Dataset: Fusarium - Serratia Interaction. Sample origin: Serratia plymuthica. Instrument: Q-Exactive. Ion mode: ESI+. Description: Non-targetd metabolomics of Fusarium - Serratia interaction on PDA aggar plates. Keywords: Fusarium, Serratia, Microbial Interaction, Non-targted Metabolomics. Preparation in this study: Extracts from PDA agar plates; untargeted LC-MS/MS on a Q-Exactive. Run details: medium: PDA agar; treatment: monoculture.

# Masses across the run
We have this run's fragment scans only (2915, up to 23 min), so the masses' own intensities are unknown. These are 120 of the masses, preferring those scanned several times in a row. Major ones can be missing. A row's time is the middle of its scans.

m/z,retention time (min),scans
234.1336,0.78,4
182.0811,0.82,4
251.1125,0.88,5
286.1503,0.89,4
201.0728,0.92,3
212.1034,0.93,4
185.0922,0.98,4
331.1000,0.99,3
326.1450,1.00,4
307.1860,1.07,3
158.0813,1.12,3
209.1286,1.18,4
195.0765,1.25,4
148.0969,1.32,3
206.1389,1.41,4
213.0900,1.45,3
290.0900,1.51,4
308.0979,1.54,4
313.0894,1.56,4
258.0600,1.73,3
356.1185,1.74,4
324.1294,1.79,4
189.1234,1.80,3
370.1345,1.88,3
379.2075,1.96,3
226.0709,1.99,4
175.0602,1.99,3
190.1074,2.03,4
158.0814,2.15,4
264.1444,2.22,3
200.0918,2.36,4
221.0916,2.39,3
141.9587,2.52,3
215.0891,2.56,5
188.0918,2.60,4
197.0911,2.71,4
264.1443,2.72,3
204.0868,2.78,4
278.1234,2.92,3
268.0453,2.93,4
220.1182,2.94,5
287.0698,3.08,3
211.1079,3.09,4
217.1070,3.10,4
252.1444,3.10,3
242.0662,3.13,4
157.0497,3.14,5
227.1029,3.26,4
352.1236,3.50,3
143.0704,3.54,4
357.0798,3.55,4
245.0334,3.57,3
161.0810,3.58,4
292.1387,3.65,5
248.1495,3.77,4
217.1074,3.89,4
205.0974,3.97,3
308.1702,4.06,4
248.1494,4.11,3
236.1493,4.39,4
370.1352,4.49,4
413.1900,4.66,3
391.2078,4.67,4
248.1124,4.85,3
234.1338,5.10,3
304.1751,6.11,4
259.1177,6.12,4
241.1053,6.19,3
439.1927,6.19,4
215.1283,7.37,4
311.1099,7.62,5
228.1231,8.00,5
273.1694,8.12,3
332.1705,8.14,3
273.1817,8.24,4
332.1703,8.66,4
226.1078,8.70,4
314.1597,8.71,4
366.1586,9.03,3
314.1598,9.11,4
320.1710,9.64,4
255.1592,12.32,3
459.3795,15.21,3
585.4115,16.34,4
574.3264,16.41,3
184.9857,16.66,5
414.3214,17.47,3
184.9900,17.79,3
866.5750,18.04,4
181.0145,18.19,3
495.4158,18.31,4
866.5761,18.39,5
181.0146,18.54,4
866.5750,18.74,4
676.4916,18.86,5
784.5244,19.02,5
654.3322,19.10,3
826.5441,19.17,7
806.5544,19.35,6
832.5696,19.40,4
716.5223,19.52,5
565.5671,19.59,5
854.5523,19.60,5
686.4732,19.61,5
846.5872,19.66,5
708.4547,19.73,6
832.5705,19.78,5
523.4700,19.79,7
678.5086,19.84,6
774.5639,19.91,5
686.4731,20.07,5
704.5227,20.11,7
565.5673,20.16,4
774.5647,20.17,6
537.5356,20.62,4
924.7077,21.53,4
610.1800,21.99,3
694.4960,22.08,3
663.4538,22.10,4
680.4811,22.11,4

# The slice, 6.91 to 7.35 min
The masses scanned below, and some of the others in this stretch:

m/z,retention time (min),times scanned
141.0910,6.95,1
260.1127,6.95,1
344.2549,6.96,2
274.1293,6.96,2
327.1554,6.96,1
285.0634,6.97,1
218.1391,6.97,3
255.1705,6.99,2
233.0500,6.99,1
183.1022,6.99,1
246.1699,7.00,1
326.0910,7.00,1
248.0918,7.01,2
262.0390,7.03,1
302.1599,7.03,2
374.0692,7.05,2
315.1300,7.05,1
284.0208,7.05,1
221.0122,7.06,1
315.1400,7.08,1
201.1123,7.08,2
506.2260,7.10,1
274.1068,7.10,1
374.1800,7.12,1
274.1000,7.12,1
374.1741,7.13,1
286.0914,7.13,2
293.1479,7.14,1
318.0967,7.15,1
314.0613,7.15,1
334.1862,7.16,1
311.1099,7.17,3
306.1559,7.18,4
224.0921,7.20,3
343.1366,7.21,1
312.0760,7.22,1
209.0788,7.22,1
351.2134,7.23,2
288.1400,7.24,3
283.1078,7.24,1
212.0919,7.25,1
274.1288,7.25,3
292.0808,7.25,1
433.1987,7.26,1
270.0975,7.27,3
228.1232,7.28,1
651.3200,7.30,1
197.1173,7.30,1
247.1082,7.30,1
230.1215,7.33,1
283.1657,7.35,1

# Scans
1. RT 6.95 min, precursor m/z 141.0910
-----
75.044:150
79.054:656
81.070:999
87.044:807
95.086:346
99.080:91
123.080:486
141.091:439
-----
The ion is C8H13O2+.
Peak formulas, by exact mass: 75.044 = C3H7O2+ (C5H6 lost); 79.054 = C6H7+ (C2H6O2 lost); 81.070 = C6H9+ (C2H4O2 lost); 87.044 = C4H7O2+ (C4H6 lost); 95.086 = C7H11+ (CH2O2 lost); 99.080 = C6H11O+ (C2H2O lost); 123.080 = C8H11O+ (H2O lost); 141.091 = C8H13O2+ (precursor)

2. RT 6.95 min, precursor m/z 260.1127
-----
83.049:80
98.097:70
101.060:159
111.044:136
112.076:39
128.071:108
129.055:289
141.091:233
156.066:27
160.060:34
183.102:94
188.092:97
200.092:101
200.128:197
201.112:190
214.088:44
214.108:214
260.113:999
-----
Likely formula C11H17NO6 ([M+H]+, ion C11H18NO6+).
Peak formulas, by exact mass: 83.049 = C5H7O+ (C6H11NO5 lost); 98.097 = C6H12N+ (C5H6O6 lost); 101.060 = C5H9O2+ (C6H9NO4 lost); 111.044 = C6H7O2+ (C5H11NO4 lost); 112.076 = C6H10NO+ (C5H8O5 lost); 128.071 = C6H10NO2+ (C5H8O4 lost); 129.055 = C6H9O3+ (C5H9NO3 lost); 141.091 = C8H13O2+ (C3H5NO4 lost); 156.066 = C7H10NO3+ (C4H8O3 lost); 160.060 = C6H10NO4+ (C5H8O2 lost); 183.102 = C10H15O3+ (CH3NO3 lost); 188.092 = C8H14NO4+ (C3H4O2 lost); 200.092 = C9H14NO4+ (C2H4O2 lost); 201.112 = C10H17O4+ (CHNO2 lost); 214.108 = C10H16NO4+ (CH2O2 lost); 260.113 = C11H18NO6+ (precursor)

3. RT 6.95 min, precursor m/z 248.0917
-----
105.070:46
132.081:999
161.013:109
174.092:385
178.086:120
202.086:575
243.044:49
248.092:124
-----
Likely formula C13H13NO4 ([M+H]+, ion C13H14NO4+).
Peak formulas, by exact mass: 105.070 = C8H9+ (C5H5NO4 lost); 132.081 = C9H10N+ (C4H4O4 lost); 174.092 = C11H12NO+ (C2H2O3 lost); 178.086 = C10H12NO2+ (C3H2O2 lost); 202.086 = C12H12NO2+ (CH2O2 lost); 248.092 = C13H14NO4+ (precursor)

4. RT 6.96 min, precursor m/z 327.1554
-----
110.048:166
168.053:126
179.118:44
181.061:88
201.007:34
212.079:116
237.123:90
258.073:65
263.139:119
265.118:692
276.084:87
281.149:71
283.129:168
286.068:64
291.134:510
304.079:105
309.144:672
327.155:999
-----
Likely formula C15H22N2O6 ([M+H]+, ion C15H23N2O6+).
Peak formulas, by exact mass: 110.048 = C5H6N2O+•; 168.053 = C7H8N2O3+•; 179.118 = C10H15N2O+ (C5H8O5 lost); 181.061 = C8H9N2O3+ (C7H14O3 lost); 212.079 = C9H12N2O4+•; 237.123 = C12H17N2O3+ (C3H6O3 lost); 263.139 = C14H19N2O3+ (CH2O2 + H2O lost); 265.118 = C13H17N2O4+ (C2H6O2 lost); 281.149 = C14H21N2O4+ (CH2O2 lost); 283.129 = C13H19N2O5+ (C2H4O lost); 291.134 = C15H19N2O4+ (2 H2O lost); 309.144 = C15H21N2O5+ (H2O lost); 327.155 = C15H23N2O6+ (precursor)

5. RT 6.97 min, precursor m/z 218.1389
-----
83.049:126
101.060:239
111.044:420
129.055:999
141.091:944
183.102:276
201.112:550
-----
The ion is C10H20NO4+.
Peak formulas, by exact mass: 83.049 = C5H7O+ (C5H13NO3 lost); 101.060 = C5H9O2+ (C5H11NO2 lost); 111.044 = C6H7O2+; 129.055 = C6H9O3+ (C4H11NO lost); 141.091 = C8H13O2+ (C2H7NO2 lost); 183.102 = C10H15O3+ (H2O + NH3 lost); 201.112 = C10H17O4+ (NH3 lost)

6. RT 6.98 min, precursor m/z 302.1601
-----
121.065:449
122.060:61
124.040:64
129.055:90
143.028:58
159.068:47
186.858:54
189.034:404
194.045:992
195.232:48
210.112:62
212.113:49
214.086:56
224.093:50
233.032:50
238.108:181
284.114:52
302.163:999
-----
By mass alone: 129.055 C6H9O3+, 124.040 C6H6NO2+, 121.065 C8H9O+.

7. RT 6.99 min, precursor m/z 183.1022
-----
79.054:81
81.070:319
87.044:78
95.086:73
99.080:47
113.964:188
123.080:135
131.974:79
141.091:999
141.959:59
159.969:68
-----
The ion is C10H15O3+.
Peak formulas, by exact mass: 79.054 = C6H7+ (C4H8O3 lost); 81.070 = C6H9+ (C4H6O3 lost); 87.044 = C4H7O2+ (C6H8O lost); 95.086 = C7H11+ (C3H4O3 lost); 99.080 = C6H11O+ (C4H4O2 lost); 123.080 = C8H11O+ (C2H4O2 lost); 141.091 = C8H13O2+ (C2H2O lost)

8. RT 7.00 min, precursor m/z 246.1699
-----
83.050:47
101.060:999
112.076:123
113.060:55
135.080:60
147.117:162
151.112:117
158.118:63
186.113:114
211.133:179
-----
The ion is C12H24NO4+.
Peak formulas, by exact mass: 83.050 = C5H7O+ (C7H17NO3 lost); 101.060 = C5H9O2+ (C7H15NO2 lost); 113.060 = C6H9O2+ (C6H15NO2 lost); 135.080 = C9H11O+; 147.117 = C11H15+; 151.112 = C10H15O+; 158.118 = C8H16NO2+ (C4H8O2 lost); 186.113 = C9H16NO3+ (C3H8O lost); 211.133 = C12H19O3+ (H2O + NH3 lost)

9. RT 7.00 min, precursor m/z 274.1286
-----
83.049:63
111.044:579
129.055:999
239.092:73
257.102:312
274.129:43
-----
The ion is C12H20NO6+.
Peak formulas, by exact mass: 83.049 = C5H7O+ (C7H13NO5 lost); 111.044 = C6H7O2+ (C6H13NO4 lost); 129.055 = C6H9O3+ (C6H11NO3 lost); 239.092 = C12H15O5+ (H2O + NH3 lost); 257.102 = C12H17O6+ (NH3 lost); 274.129 = C12H20NO6+ (precursor)

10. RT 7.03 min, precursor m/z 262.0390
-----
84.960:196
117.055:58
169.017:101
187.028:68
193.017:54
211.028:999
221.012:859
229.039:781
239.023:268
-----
Likely metal adduct ion.

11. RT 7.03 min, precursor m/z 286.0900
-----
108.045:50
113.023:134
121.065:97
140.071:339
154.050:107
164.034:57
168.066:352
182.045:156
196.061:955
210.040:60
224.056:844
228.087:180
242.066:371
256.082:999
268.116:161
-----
By mass alone: 140.071 C7H10NO2+, 121.065 C8H9O+, 113.023 C5H5O3+.

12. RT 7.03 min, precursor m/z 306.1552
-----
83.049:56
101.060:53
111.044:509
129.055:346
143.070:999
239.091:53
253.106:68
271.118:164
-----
Likely formula C13H20O7 ([M+NH4]+, ion C13H24NO7+).
Peak formulas, by exact mass: 83.049 = C5H7O+; 101.060 = C5H9O2+; 111.044 = C6H7O2+ (C7H17NO5 lost); 129.055 = C6H9O3+ (C7H15NO4 lost); 143.070 = C7H11O3+ (C6H13NO4 lost); 239.091 = C12H15O5+; 253.106 = C13H17O5+ (2 H2O + NH3 lost); 271.118 = C13H19O6+ (H2O + NH3 lost)

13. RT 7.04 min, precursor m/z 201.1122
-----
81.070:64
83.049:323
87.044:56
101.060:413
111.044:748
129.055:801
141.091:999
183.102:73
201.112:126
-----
The ion is C10H17O4+.
Peak formulas, by exact mass: 81.070 = C6H9+ (C4H8O4 lost); 83.049 = C5H7O+ (C5H10O3 lost); 87.044 = C4H7O2+ (C6H10O2 lost); 101.060 = C5H9O2+ (C5H8O2 lost); 111.044 = C6H7O2+ (C4H10O2 lost); 129.055 = C6H9O3+ (C4H8O lost); 141.091 = C8H13O2+ (C2H4O2 lost); 183.102 = C10H15O3+ (H2O lost); 201.112 = C10H17O4+ (precursor)

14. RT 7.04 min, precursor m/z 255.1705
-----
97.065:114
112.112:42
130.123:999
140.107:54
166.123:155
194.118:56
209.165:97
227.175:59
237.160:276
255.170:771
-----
Likely formula C13H22N2O3 ([M+H]+, ion C13H23N2O3+). Likely class: Carboxylic acids and derivatives.
Peak formulas, by exact mass: 97.065 = C6H9O+ (C7H14N2O2 lost); 112.112 = C7H14N+ (C6H9NO3 lost); 130.123 = C7H16NO+ (C6H7NO2 lost); 140.107 = C8H14NO+ (C5H9NO2 lost); 166.123 = C10H16NO+ (C3H7NO2 lost); 194.118 = C11H16NO2+ (C2H7NO lost); 209.165 = C12H21N2O+ (CH2O2 lost); 227.175 = C12H23N2O2+ (CO lost); 237.160 = C13H21N2O2+ (H2O lost); 255.170 = C13H23N2O3+ (precursor)

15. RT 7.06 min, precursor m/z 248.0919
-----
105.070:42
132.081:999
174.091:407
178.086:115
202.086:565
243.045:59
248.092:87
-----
Likely formula C13H13NO4 ([M+H]+, ion C13H14NO4+).
Peak formulas, by exact mass: 105.070 = C8H9+ (C5H5NO4 lost); 132.081 = C9H10N+ (C4H4O4 lost); 174.091 = C11H12NO+ (C2H2O3 lost); 178.086 = C10H12NO2+ (C3H2O2 lost); 202.086 = C12H12NO2+ (CH2O2 lost); 248.092 = C13H14NO4+ (precursor)

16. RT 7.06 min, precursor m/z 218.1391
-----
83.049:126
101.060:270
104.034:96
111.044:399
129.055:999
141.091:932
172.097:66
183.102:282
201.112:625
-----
The ion is C10H20NO4+.
Peak formulas, by exact mass: 83.049 = C5H7O+ (C5H13NO3 lost); 101.060 = C5H9O2+ (C5H11NO2 lost); 111.044 = C6H7O2+; 129.055 = C6H9O3+ (C4H11NO lost); 141.091 = C8H13O2+ (C2H7NO2 lost); 172.097 = C8H14NO3+ (C2H6O lost); 183.102 = C10H15O3+ (H2O + NH3 lost); 201.112 = C10H17O4+ (NH3 lost)

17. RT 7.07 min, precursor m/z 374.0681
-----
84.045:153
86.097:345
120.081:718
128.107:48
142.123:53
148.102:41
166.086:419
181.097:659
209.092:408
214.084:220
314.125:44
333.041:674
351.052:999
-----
By mass alone: 142.123 C8H16NO+, 120.081 C8H10N+, 86.097 C5H12N+, 84.045 C4H6NO+.

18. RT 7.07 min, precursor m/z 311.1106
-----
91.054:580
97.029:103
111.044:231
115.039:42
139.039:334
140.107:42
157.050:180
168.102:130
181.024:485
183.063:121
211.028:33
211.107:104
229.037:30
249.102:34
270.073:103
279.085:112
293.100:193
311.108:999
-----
Precursor loses H2O to 293.100, CH4O to 279.085. By mass alone: 115.039 C5H7O3+, 97.029 C5H5O2+, 91.054 C7H7+.

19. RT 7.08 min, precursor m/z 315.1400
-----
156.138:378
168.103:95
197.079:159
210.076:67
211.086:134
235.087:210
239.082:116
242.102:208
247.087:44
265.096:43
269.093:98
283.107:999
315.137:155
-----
Not annotated.

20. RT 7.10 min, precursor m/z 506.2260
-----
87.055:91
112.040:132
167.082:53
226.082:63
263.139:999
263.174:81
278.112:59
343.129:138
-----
Likely formula C23H31N5O8 ([M+H]+, ion C23H32N5O8+).
Peak formulas, by exact mass: 87.055 = C3H7N2O+; 112.040 = C5H6NO2+; 167.082 = C8H11N2O2+; 226.082 = C9H12N3O4+; 263.139 = C14H19N2O3+; 278.112 = C13H16N3O4+; 343.129 = C18H19N2O5+ (C5H13N3O3 lost)
Chance of each structure for C23H31N5O8 [M+H]+: CC(=O)NC(CO)C(=O)NC(CC(N)=O)C(=O)N1CCCC1C(=O)NC(Cc1ccccc1)C(=O)O (in silico) (16%); none of these (84%)

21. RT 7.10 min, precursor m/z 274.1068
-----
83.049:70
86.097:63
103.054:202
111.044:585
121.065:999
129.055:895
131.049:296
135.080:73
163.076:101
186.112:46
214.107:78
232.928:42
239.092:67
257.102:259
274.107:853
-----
Tentative composition C15H16NO4+.
Peak formulas, by exact mass: 83.049 = C5H7O+ (C10H9NO3 lost); 103.054 = C8H7+ (C7H9NO4 lost); 111.044 = C6H7O2+ (C9H9NO2 lost); 121.065 = C8H9O+ (C7H7NO3 lost); 129.055 = C6H9O3+ (C9H7NO lost); 131.049 = C9H7O+ (C6H9NO3 lost); 135.080 = C9H11O+ (C6H5NO3 lost); 163.076 = C10H11O2+ (C5H5NO2 lost); 274.107 = C15H16NO4+ (precursor)

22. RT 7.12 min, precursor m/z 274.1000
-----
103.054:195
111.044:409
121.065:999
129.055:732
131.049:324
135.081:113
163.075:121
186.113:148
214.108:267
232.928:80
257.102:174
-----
By mass alone: 121.065 C8H9O+, 103.054 C8H7+.

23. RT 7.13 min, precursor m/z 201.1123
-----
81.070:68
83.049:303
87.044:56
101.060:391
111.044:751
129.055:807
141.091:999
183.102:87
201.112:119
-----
The ion is C10H17O4+.
Peak formulas, by exact mass: 81.070 = C6H9+ (C4H8O4 lost); 83.049 = C5H7O+ (C5H10O3 lost); 87.044 = C4H7O2+ (C6H10O2 lost); 101.060 = C5H9O2+ (C5H8O2 lost); 111.044 = C6H7O2+ (C4H10O2 lost); 129.055 = C6H9O3+ (C4H8O lost); 141.091 = C8H13O2+ (C2H4O2 lost); 183.102 = C10H15O3+ (H2O lost); 201.112 = C10H17O4+ (precursor)

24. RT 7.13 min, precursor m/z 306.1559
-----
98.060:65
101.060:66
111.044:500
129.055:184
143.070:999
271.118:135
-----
Likely formula C13H20O7 ([M+NH4]+, ion C13H24NO7+).
Peak formulas, by exact mass: 101.060 = C5H9O2+; 111.044 = C6H7O2+ (C7H17NO5 lost); 129.055 = C6H9O3+ (C7H15NO4 lost); 143.070 = C7H11O3+ (C6H13NO4 lost); 271.118 = C13H19O6+ (H2O + NH3 lost)

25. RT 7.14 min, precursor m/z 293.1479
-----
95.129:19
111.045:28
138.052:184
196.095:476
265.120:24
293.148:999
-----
The ion is C13H22N2NaO4+.
Peak formulas, by exact mass: 111.045 = C6H7O2+ (C7H15N2NaO2 lost); 138.052 = C5H9NNaO2+ (C8H13NO2 lost); 196.095 = C8H15NNaO3+ (C5H7NO lost); 293.148 = C13H22N2NaO4+ (precursor)
Chance of each structure for C13H22N2O4 [M+Na]+: CC(=O)NC(CC(C)C)C(=O)N1CCCC1C(=O)O (35%); CCC(C)C(=O)NC(C)C(=O)N1CCCC1C(=O)O (in silico) (4%); none of these (61%)

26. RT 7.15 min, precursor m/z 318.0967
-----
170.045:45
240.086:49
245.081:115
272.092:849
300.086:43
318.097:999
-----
Likely formula C16H15NO6 ([M+H]+, ion C16H16NO6+).
Peak formulas, by exact mass: 170.045 = C7H8NO4+ (C9H8O2 lost); 245.081 = C14H13O4+ (C2H3NO2 lost); 272.092 = C15H14NO4+ (CH2O2 lost); 300.086 = C16H14NO5+ (H2O lost); 318.097 = C16H16NO6+ (precursor)

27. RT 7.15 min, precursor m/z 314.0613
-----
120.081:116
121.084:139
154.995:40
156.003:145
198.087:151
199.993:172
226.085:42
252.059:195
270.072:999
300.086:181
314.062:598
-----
Precursor loses CO2 to 270.072. Tentative formulas, best first: C13H17NO4PS+ 0.29; C11H12N3O8+ 0.25.

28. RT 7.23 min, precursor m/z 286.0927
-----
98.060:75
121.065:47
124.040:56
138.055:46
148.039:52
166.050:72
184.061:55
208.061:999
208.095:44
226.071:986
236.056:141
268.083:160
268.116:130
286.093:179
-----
Likely formula C12H15NO7 ([M+H]+, ion C12H16NO7+).
Peak formulas, by exact mass: 98.060 = C5H8NO+ (C7H8O6 lost); 121.065 = C8H9O+ (C4H7NO6 lost); 124.040 = C6H6NO2+ (C6H10O5 lost); 138.055 = C7H8NO2+ (C5H8O5 lost); 148.039 = C8H6NO2+ (C4H10O5 lost); 166.050 = C8H8NO3+ (C4H8O4 lost); 184.061 = C8H10NO4+ (C4H6O3 lost); 208.061 = C10H10NO4+ (C2H6O3 lost); 226.071 = C10H12NO5+ (C2H4O2 lost); 236.056 = C11H10NO5+; 268.083 = C12H14NO6+ (H2O lost); 286.093 = C12H16NO7+ (precursor)

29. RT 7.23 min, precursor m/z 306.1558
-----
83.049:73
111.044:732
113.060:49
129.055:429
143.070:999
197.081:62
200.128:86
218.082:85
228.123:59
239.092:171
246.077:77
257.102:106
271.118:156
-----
Likely formula C13H20O7 ([M+NH4]+, ion C13H24NO7+).
Peak formulas, by exact mass: 83.049 = C5H7O+; 111.044 = C6H7O2+ (C7H17NO5 lost); 113.060 = C6H9O2+ (C7H15NO5 lost); 129.055 = C6H9O3+ (C7H15NO4 lost); 143.070 = C7H11O3+ (C6H13NO4 lost); 197.081 = C10H13O4+; 200.128 = C10H18NO3+ (C3H6O4 lost); 218.082 = C12H12NO3+; 228.123 = C11H18NO4+ (C2H6O3 lost); 239.092 = C12H15O5+; 257.102 = C12H17O6+; 271.118 = C13H19O6+ (H2O + NH3 lost)

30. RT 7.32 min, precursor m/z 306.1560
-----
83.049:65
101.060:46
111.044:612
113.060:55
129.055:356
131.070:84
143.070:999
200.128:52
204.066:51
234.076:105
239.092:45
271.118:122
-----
Likely formula C13H20O7 ([M+NH4]+, ion C13H24NO7+).
Peak formulas, by exact mass: 83.049 = C5H7O+; 101.060 = C5H9O2+; 111.044 = C6H7O2+ (C7H17NO5 lost); 113.060 = C6H9O2+ (C7H15NO5 lost); 129.055 = C6H9O3+ (C7H15NO4 lost); 131.070 = C6H11O3+ (C7H13NO4 lost); 143.070 = C7H11O3+ (C6H13NO4 lost); 200.128 = C10H18NO3+ (C3H6O4 lost); 204.066 = C11H10NO3+; 239.092 = C12H15O5+; 271.118 = C13H19O6+ (H2O + NH3 lost)

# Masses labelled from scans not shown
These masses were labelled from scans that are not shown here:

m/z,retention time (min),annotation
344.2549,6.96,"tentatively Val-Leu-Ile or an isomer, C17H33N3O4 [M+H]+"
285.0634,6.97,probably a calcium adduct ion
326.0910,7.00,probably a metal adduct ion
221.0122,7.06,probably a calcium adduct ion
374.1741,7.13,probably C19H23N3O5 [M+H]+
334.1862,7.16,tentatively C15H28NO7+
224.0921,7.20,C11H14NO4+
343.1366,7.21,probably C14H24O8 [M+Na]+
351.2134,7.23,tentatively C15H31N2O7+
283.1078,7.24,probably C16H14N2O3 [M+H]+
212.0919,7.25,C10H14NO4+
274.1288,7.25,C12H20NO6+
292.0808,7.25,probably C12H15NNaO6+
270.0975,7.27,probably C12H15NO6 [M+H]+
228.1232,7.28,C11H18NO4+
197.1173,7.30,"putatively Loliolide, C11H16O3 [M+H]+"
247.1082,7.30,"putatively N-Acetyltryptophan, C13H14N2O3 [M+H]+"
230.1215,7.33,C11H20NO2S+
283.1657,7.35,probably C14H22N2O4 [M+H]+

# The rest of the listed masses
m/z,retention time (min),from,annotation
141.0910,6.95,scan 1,C8H13O2+
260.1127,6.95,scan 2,probably C11H17NO6 [M+H]+
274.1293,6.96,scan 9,C12H20NO6+
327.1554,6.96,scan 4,probably C15H22N2O6 [M+H]+
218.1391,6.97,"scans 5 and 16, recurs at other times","C10H20NO4+ (perhaps background, or a peak's tail)"
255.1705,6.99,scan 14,probably C13H22N2O3 [M+H]+
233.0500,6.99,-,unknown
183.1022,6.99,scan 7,C10H15O3+
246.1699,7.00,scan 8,C12H24NO4+
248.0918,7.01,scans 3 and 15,probably C13H13NO4 [M+H]+
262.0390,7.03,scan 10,probably a metal adduct ion
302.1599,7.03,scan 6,unknown
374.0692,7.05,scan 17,unknown
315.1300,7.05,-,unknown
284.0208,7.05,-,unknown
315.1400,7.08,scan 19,unknown
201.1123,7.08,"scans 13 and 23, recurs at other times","C10H17O4+ (perhaps background, or a peak's tail)"
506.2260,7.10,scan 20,probably C23H31N5O8 [M+H]+
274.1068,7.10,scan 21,tentatively C15H16NO4+
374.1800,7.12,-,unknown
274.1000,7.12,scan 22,unknown
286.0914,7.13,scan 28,probably C12H15NO7 [M+H]+
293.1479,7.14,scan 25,C13H22N2NaO4+
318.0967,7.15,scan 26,probably C16H15NO6 [M+H]+
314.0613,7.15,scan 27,unknown
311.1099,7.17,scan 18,unknown
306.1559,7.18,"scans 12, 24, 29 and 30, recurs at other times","probably C13H20O7 [M+NH4]+ (perhaps background, or a peak's tail)"
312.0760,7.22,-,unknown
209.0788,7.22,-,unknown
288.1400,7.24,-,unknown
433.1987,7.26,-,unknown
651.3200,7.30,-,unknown